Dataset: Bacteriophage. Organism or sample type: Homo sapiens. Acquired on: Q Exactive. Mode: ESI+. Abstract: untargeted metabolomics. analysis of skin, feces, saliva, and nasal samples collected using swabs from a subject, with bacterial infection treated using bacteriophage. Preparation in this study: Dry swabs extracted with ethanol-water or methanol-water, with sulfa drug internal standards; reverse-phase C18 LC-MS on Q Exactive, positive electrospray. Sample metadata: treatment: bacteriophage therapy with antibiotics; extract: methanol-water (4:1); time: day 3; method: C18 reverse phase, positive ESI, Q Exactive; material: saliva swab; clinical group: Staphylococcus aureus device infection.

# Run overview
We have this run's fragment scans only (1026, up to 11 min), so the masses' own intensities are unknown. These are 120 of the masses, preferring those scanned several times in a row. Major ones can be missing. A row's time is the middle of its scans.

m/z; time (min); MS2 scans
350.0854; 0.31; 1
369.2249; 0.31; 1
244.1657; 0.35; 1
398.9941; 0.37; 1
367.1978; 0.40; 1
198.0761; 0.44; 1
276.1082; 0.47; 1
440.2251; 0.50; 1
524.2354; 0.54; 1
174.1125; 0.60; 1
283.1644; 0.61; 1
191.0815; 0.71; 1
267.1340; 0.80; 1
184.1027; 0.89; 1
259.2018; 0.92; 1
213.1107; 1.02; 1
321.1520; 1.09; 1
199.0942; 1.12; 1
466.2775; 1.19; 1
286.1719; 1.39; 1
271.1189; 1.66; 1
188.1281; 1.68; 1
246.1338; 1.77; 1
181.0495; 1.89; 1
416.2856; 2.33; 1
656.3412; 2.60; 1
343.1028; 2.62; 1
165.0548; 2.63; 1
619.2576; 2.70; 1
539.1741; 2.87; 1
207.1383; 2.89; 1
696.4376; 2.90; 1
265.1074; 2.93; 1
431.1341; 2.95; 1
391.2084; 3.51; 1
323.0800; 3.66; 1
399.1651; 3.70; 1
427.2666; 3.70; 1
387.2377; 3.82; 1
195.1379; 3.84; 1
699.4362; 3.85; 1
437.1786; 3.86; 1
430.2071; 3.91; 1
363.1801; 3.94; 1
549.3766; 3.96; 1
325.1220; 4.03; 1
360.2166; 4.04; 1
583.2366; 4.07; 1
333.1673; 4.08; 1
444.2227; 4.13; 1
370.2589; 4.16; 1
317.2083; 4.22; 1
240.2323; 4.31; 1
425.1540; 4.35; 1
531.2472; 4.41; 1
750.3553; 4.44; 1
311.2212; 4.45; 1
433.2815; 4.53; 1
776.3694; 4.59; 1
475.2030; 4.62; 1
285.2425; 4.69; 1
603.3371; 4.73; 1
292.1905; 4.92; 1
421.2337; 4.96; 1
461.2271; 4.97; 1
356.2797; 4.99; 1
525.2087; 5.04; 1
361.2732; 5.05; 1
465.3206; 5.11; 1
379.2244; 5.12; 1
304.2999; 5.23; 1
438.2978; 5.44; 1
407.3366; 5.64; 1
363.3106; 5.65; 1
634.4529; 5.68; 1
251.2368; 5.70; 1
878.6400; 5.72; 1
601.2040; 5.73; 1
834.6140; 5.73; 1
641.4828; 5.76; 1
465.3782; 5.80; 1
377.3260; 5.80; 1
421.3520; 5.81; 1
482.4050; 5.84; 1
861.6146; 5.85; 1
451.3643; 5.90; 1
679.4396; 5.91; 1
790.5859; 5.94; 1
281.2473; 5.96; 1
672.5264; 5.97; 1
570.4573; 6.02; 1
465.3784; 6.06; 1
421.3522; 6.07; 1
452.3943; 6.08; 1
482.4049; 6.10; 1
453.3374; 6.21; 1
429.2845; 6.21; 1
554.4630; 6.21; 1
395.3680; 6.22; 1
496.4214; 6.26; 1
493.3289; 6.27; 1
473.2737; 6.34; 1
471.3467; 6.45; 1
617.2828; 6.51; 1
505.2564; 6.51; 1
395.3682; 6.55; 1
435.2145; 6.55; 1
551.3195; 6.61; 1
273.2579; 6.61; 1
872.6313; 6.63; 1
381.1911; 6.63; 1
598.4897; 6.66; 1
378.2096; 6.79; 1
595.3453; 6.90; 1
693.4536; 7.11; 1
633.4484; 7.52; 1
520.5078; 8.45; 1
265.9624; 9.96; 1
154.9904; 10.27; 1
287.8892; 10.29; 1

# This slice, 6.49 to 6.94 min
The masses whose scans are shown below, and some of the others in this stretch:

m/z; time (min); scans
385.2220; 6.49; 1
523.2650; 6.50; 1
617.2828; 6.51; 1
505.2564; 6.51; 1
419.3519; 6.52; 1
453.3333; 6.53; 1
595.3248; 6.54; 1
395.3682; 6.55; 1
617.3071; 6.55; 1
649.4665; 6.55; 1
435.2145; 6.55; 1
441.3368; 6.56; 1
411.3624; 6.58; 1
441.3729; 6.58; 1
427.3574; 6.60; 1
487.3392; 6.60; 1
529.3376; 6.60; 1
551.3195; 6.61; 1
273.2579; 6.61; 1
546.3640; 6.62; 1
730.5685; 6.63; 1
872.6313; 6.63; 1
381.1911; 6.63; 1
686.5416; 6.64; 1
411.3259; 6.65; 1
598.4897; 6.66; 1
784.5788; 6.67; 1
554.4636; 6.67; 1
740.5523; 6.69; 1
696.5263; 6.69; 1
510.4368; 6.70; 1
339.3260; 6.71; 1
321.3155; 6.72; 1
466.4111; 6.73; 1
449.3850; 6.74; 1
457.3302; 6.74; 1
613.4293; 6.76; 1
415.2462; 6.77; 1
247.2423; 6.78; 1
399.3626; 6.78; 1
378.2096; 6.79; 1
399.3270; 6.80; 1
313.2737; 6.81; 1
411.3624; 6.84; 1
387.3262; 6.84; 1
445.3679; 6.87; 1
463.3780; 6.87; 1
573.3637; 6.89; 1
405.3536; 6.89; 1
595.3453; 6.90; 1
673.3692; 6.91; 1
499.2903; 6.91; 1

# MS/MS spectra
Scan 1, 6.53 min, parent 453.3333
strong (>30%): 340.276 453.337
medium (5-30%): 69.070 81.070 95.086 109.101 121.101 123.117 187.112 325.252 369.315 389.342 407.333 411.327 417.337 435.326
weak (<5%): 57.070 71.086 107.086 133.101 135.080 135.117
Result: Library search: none. Formula: undetermined. Fragments with one fitting formula: 135.117 C10H15+, 135.080 C9H11O+, 133.101 C10H13+, 123.117 C9H15+, 121.101 C9H13+, 109.101 C8H13+, 107.086 C8H11+, 95.086 C7H11+, 81.070 C6H9+, 71.086 C5H11+, 69.070 C5H9+, 57.070 C4H9+.

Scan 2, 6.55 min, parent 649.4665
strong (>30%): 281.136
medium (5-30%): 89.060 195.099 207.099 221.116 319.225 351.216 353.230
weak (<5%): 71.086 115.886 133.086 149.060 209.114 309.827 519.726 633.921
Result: C36H66NaO8+; most likely C36H66O8 as [M+Na]+. No structure assigned. Estimated probability 0.91.
Structure candidates for C36H66O8 [M+Na]+, most likely first: CCCCCC=CCC(O)C(O)CCCCCCCC(=O)OOOC(=O)CCCCCCCC=CCC(O)CCCCCC (in silico) (0.10); other (0.90)
Fragment ions: m/z 353.230 C18H34NaO5+; m/z 351.216 C20H31O5+; m/z 319.225 C18H32NaO3+; m/z 281.136 C13H22NaO5+; m/z 221.116 C11H18NaO3+; m/z 209.114 C10H18NaO3+; m/z 207.099 C10H16NaO3+; m/z 195.099 C9H16NaO3+; m/z 149.060 C9H9O2+

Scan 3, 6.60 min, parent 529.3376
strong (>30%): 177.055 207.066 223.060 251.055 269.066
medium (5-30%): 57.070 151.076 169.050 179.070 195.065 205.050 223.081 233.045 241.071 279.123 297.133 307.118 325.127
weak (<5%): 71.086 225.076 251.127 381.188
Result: Tentative composition C28H49O9+. This ion alone may not settle the call. Estimated probability 0.86.
Fragment ions: m/z 297.133 C15H21O6+; m/z 279.123 C15H19O5+; m/z 269.066 C12H13O7+; m/z 251.055 C12H11O6+; m/z 241.071 C11H13O6+; m/z 233.045 C12H9O5+; m/z 225.076 C11H13O5+; m/z 223.081 C8H15O7+; m/z 223.060 C11H11O5+; m/z 207.066 C11H11O4+; m/z 205.050 C11H9O4+; m/z 195.065 C10H11O4+; m/z 179.070 C10H11O3+; m/z 177.055 C10H9O3+; m/z 169.050 C8H9O4+; m/z 151.076 C9H11O2+; m/z 71.086 C5H11+; m/z 57.070 C4H9+

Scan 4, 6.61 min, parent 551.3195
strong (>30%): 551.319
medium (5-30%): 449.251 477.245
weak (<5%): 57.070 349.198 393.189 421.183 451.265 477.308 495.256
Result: C28H48NaO9+; most likely C28H48O9 as [M+Na]+. No structure assigned. This ion alone may not settle the call. Estimated probability 0.82.
Fragment ions: m/z 551.319 C28H48NaO9+ (precursor); m/z 495.256 C24H40NaO9+ loss of C4H8; m/z 477.245 C24H38NaO8+ loss of C4H10O; m/z 449.251 C23H38NaO7+ loss of C5H10O2; m/z 421.183 C20H30NaO8+ loss of C8H18O; m/z 393.189 C19H30NaO7+ loss of C9H18O2

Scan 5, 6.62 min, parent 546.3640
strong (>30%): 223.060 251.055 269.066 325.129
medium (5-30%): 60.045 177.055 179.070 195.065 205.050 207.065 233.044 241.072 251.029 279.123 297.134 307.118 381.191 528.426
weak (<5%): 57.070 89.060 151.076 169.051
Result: Elutes with scan 4, and the two masses fit one molecule, C28H48O9, as [M+Na]+ there and [M+NH4]+ here. So this ion is probably C28H52NO9+.
Fragment ions: m/z 297.134 C15H21O6+; m/z 279.123 C15H19O5+; m/z 269.066 C12H13O7+; m/z 251.055 C12H11O6+; m/z 233.044 C12H9O5+; m/z 223.060 C11H11O5+; m/z 207.065 C11H11O4+; m/z 205.050 C11H9O4+; m/z 195.065 C10H11O4+; m/z 179.070 C10H11O3+; m/z 177.055 C10H9O3+; m/z 89.060 C4H9O2+; m/z 57.070 C4H9+

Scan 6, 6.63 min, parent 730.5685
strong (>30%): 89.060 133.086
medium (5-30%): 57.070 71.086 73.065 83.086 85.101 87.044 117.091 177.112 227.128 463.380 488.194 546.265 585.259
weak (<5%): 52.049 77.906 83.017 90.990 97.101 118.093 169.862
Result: Tentative composition C37H80NO12+. Estimated probability 0.58.
Structure candidates for C37H76O12 [M+NH4]+, most likely first: CCCCCCCCCCCCCCCOCCOCCOCCOCCOCCOCCOCCOCCOCCOCCOCCO (0.50); other (0.50)
Fragment ions: m/z 227.128 C12H19O4+; m/z 177.112 C8H17O4+; m/z 133.086 C6H13O3+; m/z 117.091 C6H13O2+; m/z 97.101 C7H13+; m/z 89.060 C4H9O2+; m/z 87.044 C4H7O2+; m/z 85.101 C6H13+; m/z 83.086 C6H11+; m/z 73.065 C4H9O+; m/z 71.086 C5H11+; m/z 57.070 C4H9+

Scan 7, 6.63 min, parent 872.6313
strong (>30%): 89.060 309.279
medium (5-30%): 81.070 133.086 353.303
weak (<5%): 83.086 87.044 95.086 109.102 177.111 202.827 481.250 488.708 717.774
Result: C44H90NO15+; most likely C44H86O15 as [M+NH4]+. No structure assigned. Estimated probability 0.92.
Structure candidates for C44H86O15 [M+NH4]+, most likely first: CCCCCCCCC=CCCCCCCCC(=O)OCCOCCOCCOCCOCCOCCOCCOCCOCCOCCOCCOCCOCCO (in silico) (0.20); other (0.80)
Fragment ions: m/z 309.279 C20H37O2+; m/z 133.086 C6H13O3+; m/z 95.086 C7H11+; m/z 89.060 C4H9O2+; m/z 81.070 C6H9+

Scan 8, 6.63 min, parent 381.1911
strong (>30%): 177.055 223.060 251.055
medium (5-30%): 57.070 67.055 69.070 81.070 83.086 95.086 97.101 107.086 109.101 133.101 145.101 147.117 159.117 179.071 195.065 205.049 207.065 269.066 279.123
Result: Tentative composition C20H29O7+. Estimated probability 0.59.
Fragment ions: m/z 279.123 C15H19O5+ loss of C5H10O2; m/z 269.066 C12H13O7+ loss of C8H16; m/z 251.055 C12H11O6+ loss of C8H18O; m/z 223.060 C11H11O5+ loss of C9H18O2; m/z 207.065 C11H11O4+ loss of C9H18O3; m/z 205.049 C11H9O4+ loss of C9H20O3; m/z 195.065 C10H11O4+ loss of C10H18O3; m/z 179.071 C10H11O3+; m/z 177.055 C10H9O3+; m/z 159.117 C12H15+; m/z 147.117 C11H15+; m/z 145.101 C11H13+; m/z 133.101 C10H13+; m/z 109.101 C8H13+; m/z 107.086 C8H11+; m/z 97.101 C7H13+; m/z 95.086 C7H11+; m/z 83.086 C6H11+; m/z 81.070 C6H9+; m/z 69.070 C5H9+; m/z 67.055 C5H7+; m/z 57.070 C4H9+

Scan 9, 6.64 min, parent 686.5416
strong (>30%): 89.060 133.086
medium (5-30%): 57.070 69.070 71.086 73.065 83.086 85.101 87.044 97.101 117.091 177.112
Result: Tentatively CCCCCCCCCCCCCCCOCCOCCOCCOCCOCCOCCOCCOCCOCCOCCO or a related isomer (C35H72O11, [M+NH4]+). Estimated probability 0.52.
Structure candidates for C35H72O11 [M+NH4]+, most likely first: CCCCCCCCCCCCCCCOCCOCCOCCOCCOCCOCCOCCOCCOCCOCCO (0.40); other (0.60)
Fragment ions: m/z 177.112 C8H17O4+; m/z 133.086 C6H13O3+; m/z 117.091 C6H13O2+; m/z 97.101 C7H13+; m/z 89.060 C4H9O2+; m/z 87.044 C4H7O2+; m/z 85.101 C6H13+; m/z 83.086 C6H11+; m/z 73.065 C4H9O+; m/z 71.086 C5H11+; m/z 69.070 C5H9+; m/z 57.070 C4H9+

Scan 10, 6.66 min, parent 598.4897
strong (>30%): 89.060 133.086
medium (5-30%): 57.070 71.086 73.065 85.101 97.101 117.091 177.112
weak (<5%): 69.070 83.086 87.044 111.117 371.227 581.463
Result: Tentatively CCCCCCCCCCCCCCCOCCOCCOCCOCCOCCOCCOCCOCCO or a related isomer (C31H64O9, [M+NH4]+). Estimated probability 0.65.
Fragment ions: m/z 117.091 C6H13O2+; m/z 97.101 C7H13+; m/z 87.044 C4H7O2+; m/z 85.101 C6H13+; m/z 73.065 C4H9O+; m/z 71.086 C5H11+; m/z 69.070 C5H9+; m/z 57.070 C4H9+

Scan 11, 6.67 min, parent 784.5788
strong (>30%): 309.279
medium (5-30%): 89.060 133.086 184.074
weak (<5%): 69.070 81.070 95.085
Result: C40H82NO13+; most likely C40H78O13 as [M+NH4]+. No structure assigned. A better scan would help confirm this. Estimated probability 0.89.
Structure candidates for C40H78O13 [M+NH4]+, most likely first: CCCCCCCCC=CCCCCCCCC(=O)OCCOCCOCCOCCOCCOCCOCCOCCOCCOCCOCCO (in silico) (0.16); other (0.84)
Fragment ions: m/z 309.279 C20H37O2+; m/z 133.086 C6H13O3+; m/z 89.060 C4H9O2+

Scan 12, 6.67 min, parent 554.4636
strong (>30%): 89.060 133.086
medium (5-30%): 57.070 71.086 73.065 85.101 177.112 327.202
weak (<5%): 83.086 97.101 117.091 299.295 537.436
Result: Tentatively CCCCCCCCCCCCCCCOCCOCCOCCOCCOCCOCCOCCO or a related isomer (C29H60O8, [M+NH4]+). Estimated probability 0.65.
Fragment ions: m/z 537.436 C29H61O8+ loss of NH3; m/z 327.202 C14H31O8+; m/z 117.091 C6H13O2+; m/z 97.101 C7H13+; m/z 85.101 C6H13+; m/z 73.065 C4H9O+; m/z 71.086 C5H11+; m/z 57.070 C4H9+

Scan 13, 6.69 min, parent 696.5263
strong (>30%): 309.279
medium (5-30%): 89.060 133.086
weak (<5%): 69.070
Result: Tentatively CCCCCCCCC=CCCCCCCCC(=O)OCCOCCOCCOCCOCCOCCOCCOCCOCCO or a related isomer (C36H70O11, [M+NH4]+). Estimated probability 0.65. Class: Fatty Acyls.
Fragment ions: m/z 309.279 C20H37O2+; m/z 133.086 C6H13O3+; m/z 89.060 C4H9O2+

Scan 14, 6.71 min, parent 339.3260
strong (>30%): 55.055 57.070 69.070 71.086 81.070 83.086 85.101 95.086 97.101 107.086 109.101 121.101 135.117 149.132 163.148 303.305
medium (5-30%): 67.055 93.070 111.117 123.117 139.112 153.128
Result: C22H43O2+; most likely C22H44O3 as [M+H-H2O]+. No structure assigned. Estimated probability 0.83. Class: Fatty Acyls.
Fragment ions: m/z 303.305 C22H39+ loss of 2 H2O; m/z 163.148 C12H19+; m/z 153.128 C10H17O+ loss of C12H26O; m/z 149.132 C11H17+; m/z 139.112 C9H15O+; m/z 135.117 C10H15+; m/z 123.117 C9H15+; m/z 121.101 C9H13+; m/z 111.117 C8H15+; m/z 109.101 C8H13+; m/z 107.086 C8H11+; m/z 97.101 C7H13+; m/z 95.086 C7H11+; m/z 93.070 C7H9+; m/z 85.101 C6H13+; m/z 83.086 C6H11+; m/z 81.070 C6H9+; m/z 71.086 C5H11+; m/z 69.070 C5H9+; m/z 67.055 C5H7+; m/z 57.070 C4H9+; m/z 55.055 C4H7+

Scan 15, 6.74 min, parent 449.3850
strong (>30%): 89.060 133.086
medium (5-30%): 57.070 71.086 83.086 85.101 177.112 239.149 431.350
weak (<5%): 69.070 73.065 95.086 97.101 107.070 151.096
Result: Tentatively CCCCCCCCCCCCCCCOCCOCCOCCOCCOCCO or a related isomer (C25H52O6, [M+H]+). Estimated probability 0.62.
Fragment ions: m/z 239.149 C10H23O6+; m/z 151.096 C6H15O4+; m/z 97.101 C7H13+; m/z 95.086 C7H11+; m/z 85.101 C6H13+; m/z 83.086 C6H11+; m/z 71.086 C5H11+; m/z 69.070 C5H9+; m/z 57.070 C4H9+

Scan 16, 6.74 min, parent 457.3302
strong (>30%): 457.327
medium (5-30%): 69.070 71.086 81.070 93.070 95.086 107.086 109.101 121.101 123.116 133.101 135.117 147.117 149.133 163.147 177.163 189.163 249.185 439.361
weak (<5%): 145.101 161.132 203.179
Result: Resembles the [M+H]+ spectrum of 2a-Acetoxy-3,22-stictandione (CC(=O)OC1CC2(C)C(CCC3(C)C2CCC2C4(C)CCC(C)(C)C(=O)C4CCC23C)C(C)(C)C1=O, m/z 499.3782); the precursor differs by -C3H6. So [M+H]+ of C29H44O4. The formula is firmer than the structure.
Fragment ions: m/z 457.327 C29H45O4+ (precursor); m/z 203.179 C15H23+; m/z 189.163 C14H21+; m/z 177.163 C13H21+; m/z 163.147 C12H19+; m/z 161.132 C12H17+; m/z 149.133 C11H17+; m/z 147.117 C11H15+; m/z 145.101 C11H13+; m/z 135.117 C10H15+; m/z 133.101 C10H13+; m/z 123.116 C9H15+; m/z 121.101 C9H13+; m/z 109.101 C8H13+; m/z 107.086 C8H11+; m/z 95.086 C7H11+; m/z 93.070 C7H9+; m/z 81.070 C6H9+; m/z 69.070 C5H9+

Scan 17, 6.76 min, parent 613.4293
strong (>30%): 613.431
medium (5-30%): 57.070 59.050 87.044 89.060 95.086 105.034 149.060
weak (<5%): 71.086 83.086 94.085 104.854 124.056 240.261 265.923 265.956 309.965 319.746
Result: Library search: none. Formula: undetermined. Fragments with one fitting formula: 95.086 C7H11+, 89.060 C4H9O2+, 87.044 C4H7O2+, 83.086 C6H11+, 59.050 C3H7O+, 57.070 C4H9+.

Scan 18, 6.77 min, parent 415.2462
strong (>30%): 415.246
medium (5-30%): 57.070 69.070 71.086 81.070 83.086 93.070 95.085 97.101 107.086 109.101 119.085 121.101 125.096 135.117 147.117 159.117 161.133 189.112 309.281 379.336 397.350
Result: Tentative composition C23H36NaO5+. Estimated probability 0.59.
Fragment ions: m/z 415.246 C23H36NaO5+ (precursor); m/z 189.112 C9H17O4+; m/z 161.133 C12H17+; m/z 159.117 C12H15+; m/z 147.117 C11H15+; m/z 135.117 C10H15+; m/z 125.096 C8H13O+; m/z 121.101 C9H13+; m/z 119.085 C9H11+; m/z 109.101 C8H13+; m/z 107.086 C8H11+; m/z 97.101 C7H13+; m/z 95.085 C7H11+; m/z 93.070 C7H9+; m/z 83.086 C6H11+; m/z 81.070 C6H9+; m/z 71.086 C5H11+; m/z 69.070 C5H9+; m/z 57.070 C4H9+

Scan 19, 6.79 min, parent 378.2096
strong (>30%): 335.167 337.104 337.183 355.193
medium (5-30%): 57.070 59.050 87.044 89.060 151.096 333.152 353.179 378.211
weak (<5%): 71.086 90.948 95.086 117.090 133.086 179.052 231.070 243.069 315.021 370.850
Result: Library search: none. Formula: undetermined. Precursor loses C2H7N to 333.152. Fragments with one fitting formula: 89.060 C4H9O2+, 87.044 C4H7O2+, 59.050 C3H7O+, 57.070 C4H9+.

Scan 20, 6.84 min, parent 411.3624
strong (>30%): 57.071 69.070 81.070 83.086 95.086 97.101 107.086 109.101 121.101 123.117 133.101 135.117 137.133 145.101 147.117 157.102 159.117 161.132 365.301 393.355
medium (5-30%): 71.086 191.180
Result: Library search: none. Formula: undetermined. Fragments with one fitting formula: 161.132 C12H17+, 159.117 C12H15+, 157.102 C12H13+, 147.117 C11H15+, 145.101 C11H13+, 137.133 C10H17+, 135.117 C10H15+, 133.101 C10H13+, 123.117 C9H15+, 121.101 C9H13+, 109.101 C8H13+, 107.086 C8H11+, 97.101 C7H13+, 95.086 C7H11+, 83.086 C6H11+, 81.070 C6H9+, 71.086 C5H11+, 69.070 C5H9+.

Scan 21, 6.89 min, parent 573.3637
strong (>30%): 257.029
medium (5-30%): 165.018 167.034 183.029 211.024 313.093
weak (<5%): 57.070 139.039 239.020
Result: Tentative composition C30H53O10+. This ion alone may not settle the call. Estimated probability 0.69.
Fragment ions: m/z 313.093 C14H17O8+; m/z 257.029 C10H9O8+; m/z 211.024 C9H7O6+; m/z 183.029 C8H7O5+; m/z 167.034 C8H7O4+; m/z 165.018 C8H5O4+; m/z 139.039 C7H7O3+

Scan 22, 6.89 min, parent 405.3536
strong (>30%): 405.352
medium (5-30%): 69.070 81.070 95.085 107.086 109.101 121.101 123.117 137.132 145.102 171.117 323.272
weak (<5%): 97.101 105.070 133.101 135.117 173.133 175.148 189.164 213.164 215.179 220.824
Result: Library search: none. Formula: undetermined. Fragments with one fitting formula: 173.133 C13H17+, 171.117 C13H15+, 145.102 C11H13+, 137.132 C10H17+, 135.117 C10H15+, 133.101 C10H13+, 123.117 C9H15+, 121.101 C9H13+, 109.101 C8H13+, 107.086 C8H11+, 105.070 C8H9+, 97.101 C7H13+, 95.085 C7H11+, 81.070 C6H9+, 69.070 C5H9+.

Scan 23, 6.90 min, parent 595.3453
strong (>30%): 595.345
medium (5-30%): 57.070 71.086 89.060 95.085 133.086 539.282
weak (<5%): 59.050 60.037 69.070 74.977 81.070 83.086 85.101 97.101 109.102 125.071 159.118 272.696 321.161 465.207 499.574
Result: Tentative composition C30H52NaO10+. A better scan would help confirm this. Estimated probability 0.73.
Fragment ions: m/z 595.345 C30H52NaO10+ (precursor); m/z 539.282 C26H44NaO10+ loss of C4H8; m/z 159.118 C12H15+; m/z 133.086 C6H13O3+; m/z 109.102 C8H13+; m/z 97.101 C7H13+; m/z 95.085 C7H11+; m/z 89.060 C4H9O2+; m/z 85.101 C6H13+; m/z 83.086 C6H11+; m/z 81.070 C6H9+; m/z 71.086 C5H11+; m/z 69.070 C5H9+; m/z 59.050 C3H7O+; m/z 57.070 C4H9+

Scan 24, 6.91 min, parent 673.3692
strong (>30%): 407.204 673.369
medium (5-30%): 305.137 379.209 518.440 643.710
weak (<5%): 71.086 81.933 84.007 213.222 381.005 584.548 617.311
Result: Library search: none. Candidate ion formulas, none certain: C39H54NaO8+, score 0.13.

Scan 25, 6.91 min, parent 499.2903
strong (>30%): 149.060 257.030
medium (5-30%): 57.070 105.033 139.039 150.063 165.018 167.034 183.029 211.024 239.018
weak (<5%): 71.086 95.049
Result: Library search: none. Candidate ion formulas, none certain: C26H43O9+, score 0.89. If C26H43O9+: peaks explained: 257.030 C10H9O8+, 239.018 C10H7O7+, 211.024 C9H7O6+, 183.029 C8H7O5+, 167.034 C8H7O4+, 165.018 C8H5O4+, 149.060 C9H9O2+, 139.039 C7H7O3+, 105.033 C7H5O+, 95.049 C6H7O+, 71.086 C5H11+, 57.070 C4H9+.

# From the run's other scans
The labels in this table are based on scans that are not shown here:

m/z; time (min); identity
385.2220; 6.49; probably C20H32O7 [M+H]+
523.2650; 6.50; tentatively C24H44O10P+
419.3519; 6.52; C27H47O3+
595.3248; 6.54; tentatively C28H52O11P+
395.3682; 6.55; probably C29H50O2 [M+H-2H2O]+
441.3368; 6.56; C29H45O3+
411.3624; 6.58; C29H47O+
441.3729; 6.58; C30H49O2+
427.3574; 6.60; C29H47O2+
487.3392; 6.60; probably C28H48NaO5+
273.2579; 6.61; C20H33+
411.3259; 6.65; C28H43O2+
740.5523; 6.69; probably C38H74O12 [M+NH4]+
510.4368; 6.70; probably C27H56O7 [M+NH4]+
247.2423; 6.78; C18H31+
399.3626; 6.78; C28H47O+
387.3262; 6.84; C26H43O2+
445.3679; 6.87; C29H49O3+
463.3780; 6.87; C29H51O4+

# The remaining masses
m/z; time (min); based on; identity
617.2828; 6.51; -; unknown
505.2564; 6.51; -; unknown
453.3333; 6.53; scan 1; unknown
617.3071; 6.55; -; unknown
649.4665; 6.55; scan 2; probably C36H66O8 [M+Na]+
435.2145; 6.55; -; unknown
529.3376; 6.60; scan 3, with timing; probably [M+H]+ of the molecule that gives 546.3640 (C28H48O9)
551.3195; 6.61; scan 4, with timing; probably [M+Na]+ of the molecule that gives 546.3640 (C28H48O9)
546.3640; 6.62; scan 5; probably C28H48O9 [M+NH4]+
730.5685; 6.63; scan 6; tentatively C37H80NO12+
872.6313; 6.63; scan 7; probably C44H86O15 [M+NH4]+
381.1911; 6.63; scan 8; tentatively C20H29O7+
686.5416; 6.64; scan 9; tentatively CCCCCCCCCCCCCCCOCCOCCOCCOCCOCCOCCOCCOCCOCCOCCO or an isomer, C35H72O11 [M+NH4]+, usually a lab contaminant
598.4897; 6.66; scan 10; tentatively CCCCCCCCCCCCCCCOCCOCCOCCOCCOCCOCCOCCOCCO or an isomer, C31H64O9 [M+NH4]+, usually a lab contaminant
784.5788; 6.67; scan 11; probably C40H78O13 [M+NH4]+
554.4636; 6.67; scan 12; tentatively CCCCCCCCCCCCCCCOCCOCCOCCOCCOCCOCCOCCO or an isomer, C29H60O8 [M+NH4]+, usually a lab contaminant
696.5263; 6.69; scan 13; tentatively CCCCCCCCC=CCCCCCCCC(=O)OCCOCCOCCOCCOCCOCCOCCOCCOCCO or an isomer, C36H70O11 [M+NH4]+, usually a lab contaminant
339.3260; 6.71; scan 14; probably C22H44O3 [M+H-H2O]+
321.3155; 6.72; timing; probably [M+H-2H2O]+ of the molecule that gives 339.3260 (C22H44O3)
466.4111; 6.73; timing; probably [M+NH4]+ of the molecule that gives 449.3850 (tentatively CCCCCCCCCCCCCCCOCCOCCOCCOCCOCCO or an isomer), usually a lab contaminant
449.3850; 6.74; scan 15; tentatively CCCCCCCCCCCCCCCOCCOCCOCCOCCOCCO or an isomer, C25H52O6 [M+H]+, usually a lab contaminant
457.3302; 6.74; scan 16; probably C29H44O4 [M+H]+
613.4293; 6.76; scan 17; unknown
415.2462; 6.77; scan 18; tentatively C23H36NaO5+
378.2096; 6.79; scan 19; unknown
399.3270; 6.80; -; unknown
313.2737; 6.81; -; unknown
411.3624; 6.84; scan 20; unknown
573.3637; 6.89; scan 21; tentatively C30H53O10+
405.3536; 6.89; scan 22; unknown
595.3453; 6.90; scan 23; tentatively C30H52NaO10+
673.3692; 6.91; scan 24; unknown
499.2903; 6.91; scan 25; unknown

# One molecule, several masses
- At 6.62 min, 3 masses probably come from one molecule, C28H48O9: 546.3640 [M+NH4]+, 529.3376 [M+H]+ and 551.3195 [M+Na]+.
- At 6.71 min, 2 masses probably come from one molecule, C22H44O3: 339.3260 [M+H-H2O]+ and 321.3155 [M+H-2H2O]+.
- At 6.74 min, 2 masses probably come from one molecule, tentatively CCCCCCCCCCCCCCCOCCOCCOCCOCCOCCO or an isomer (C25H52O6), usually a lab contaminant: 449.3850 [M+H]+ and 466.4111 [M+NH4]+.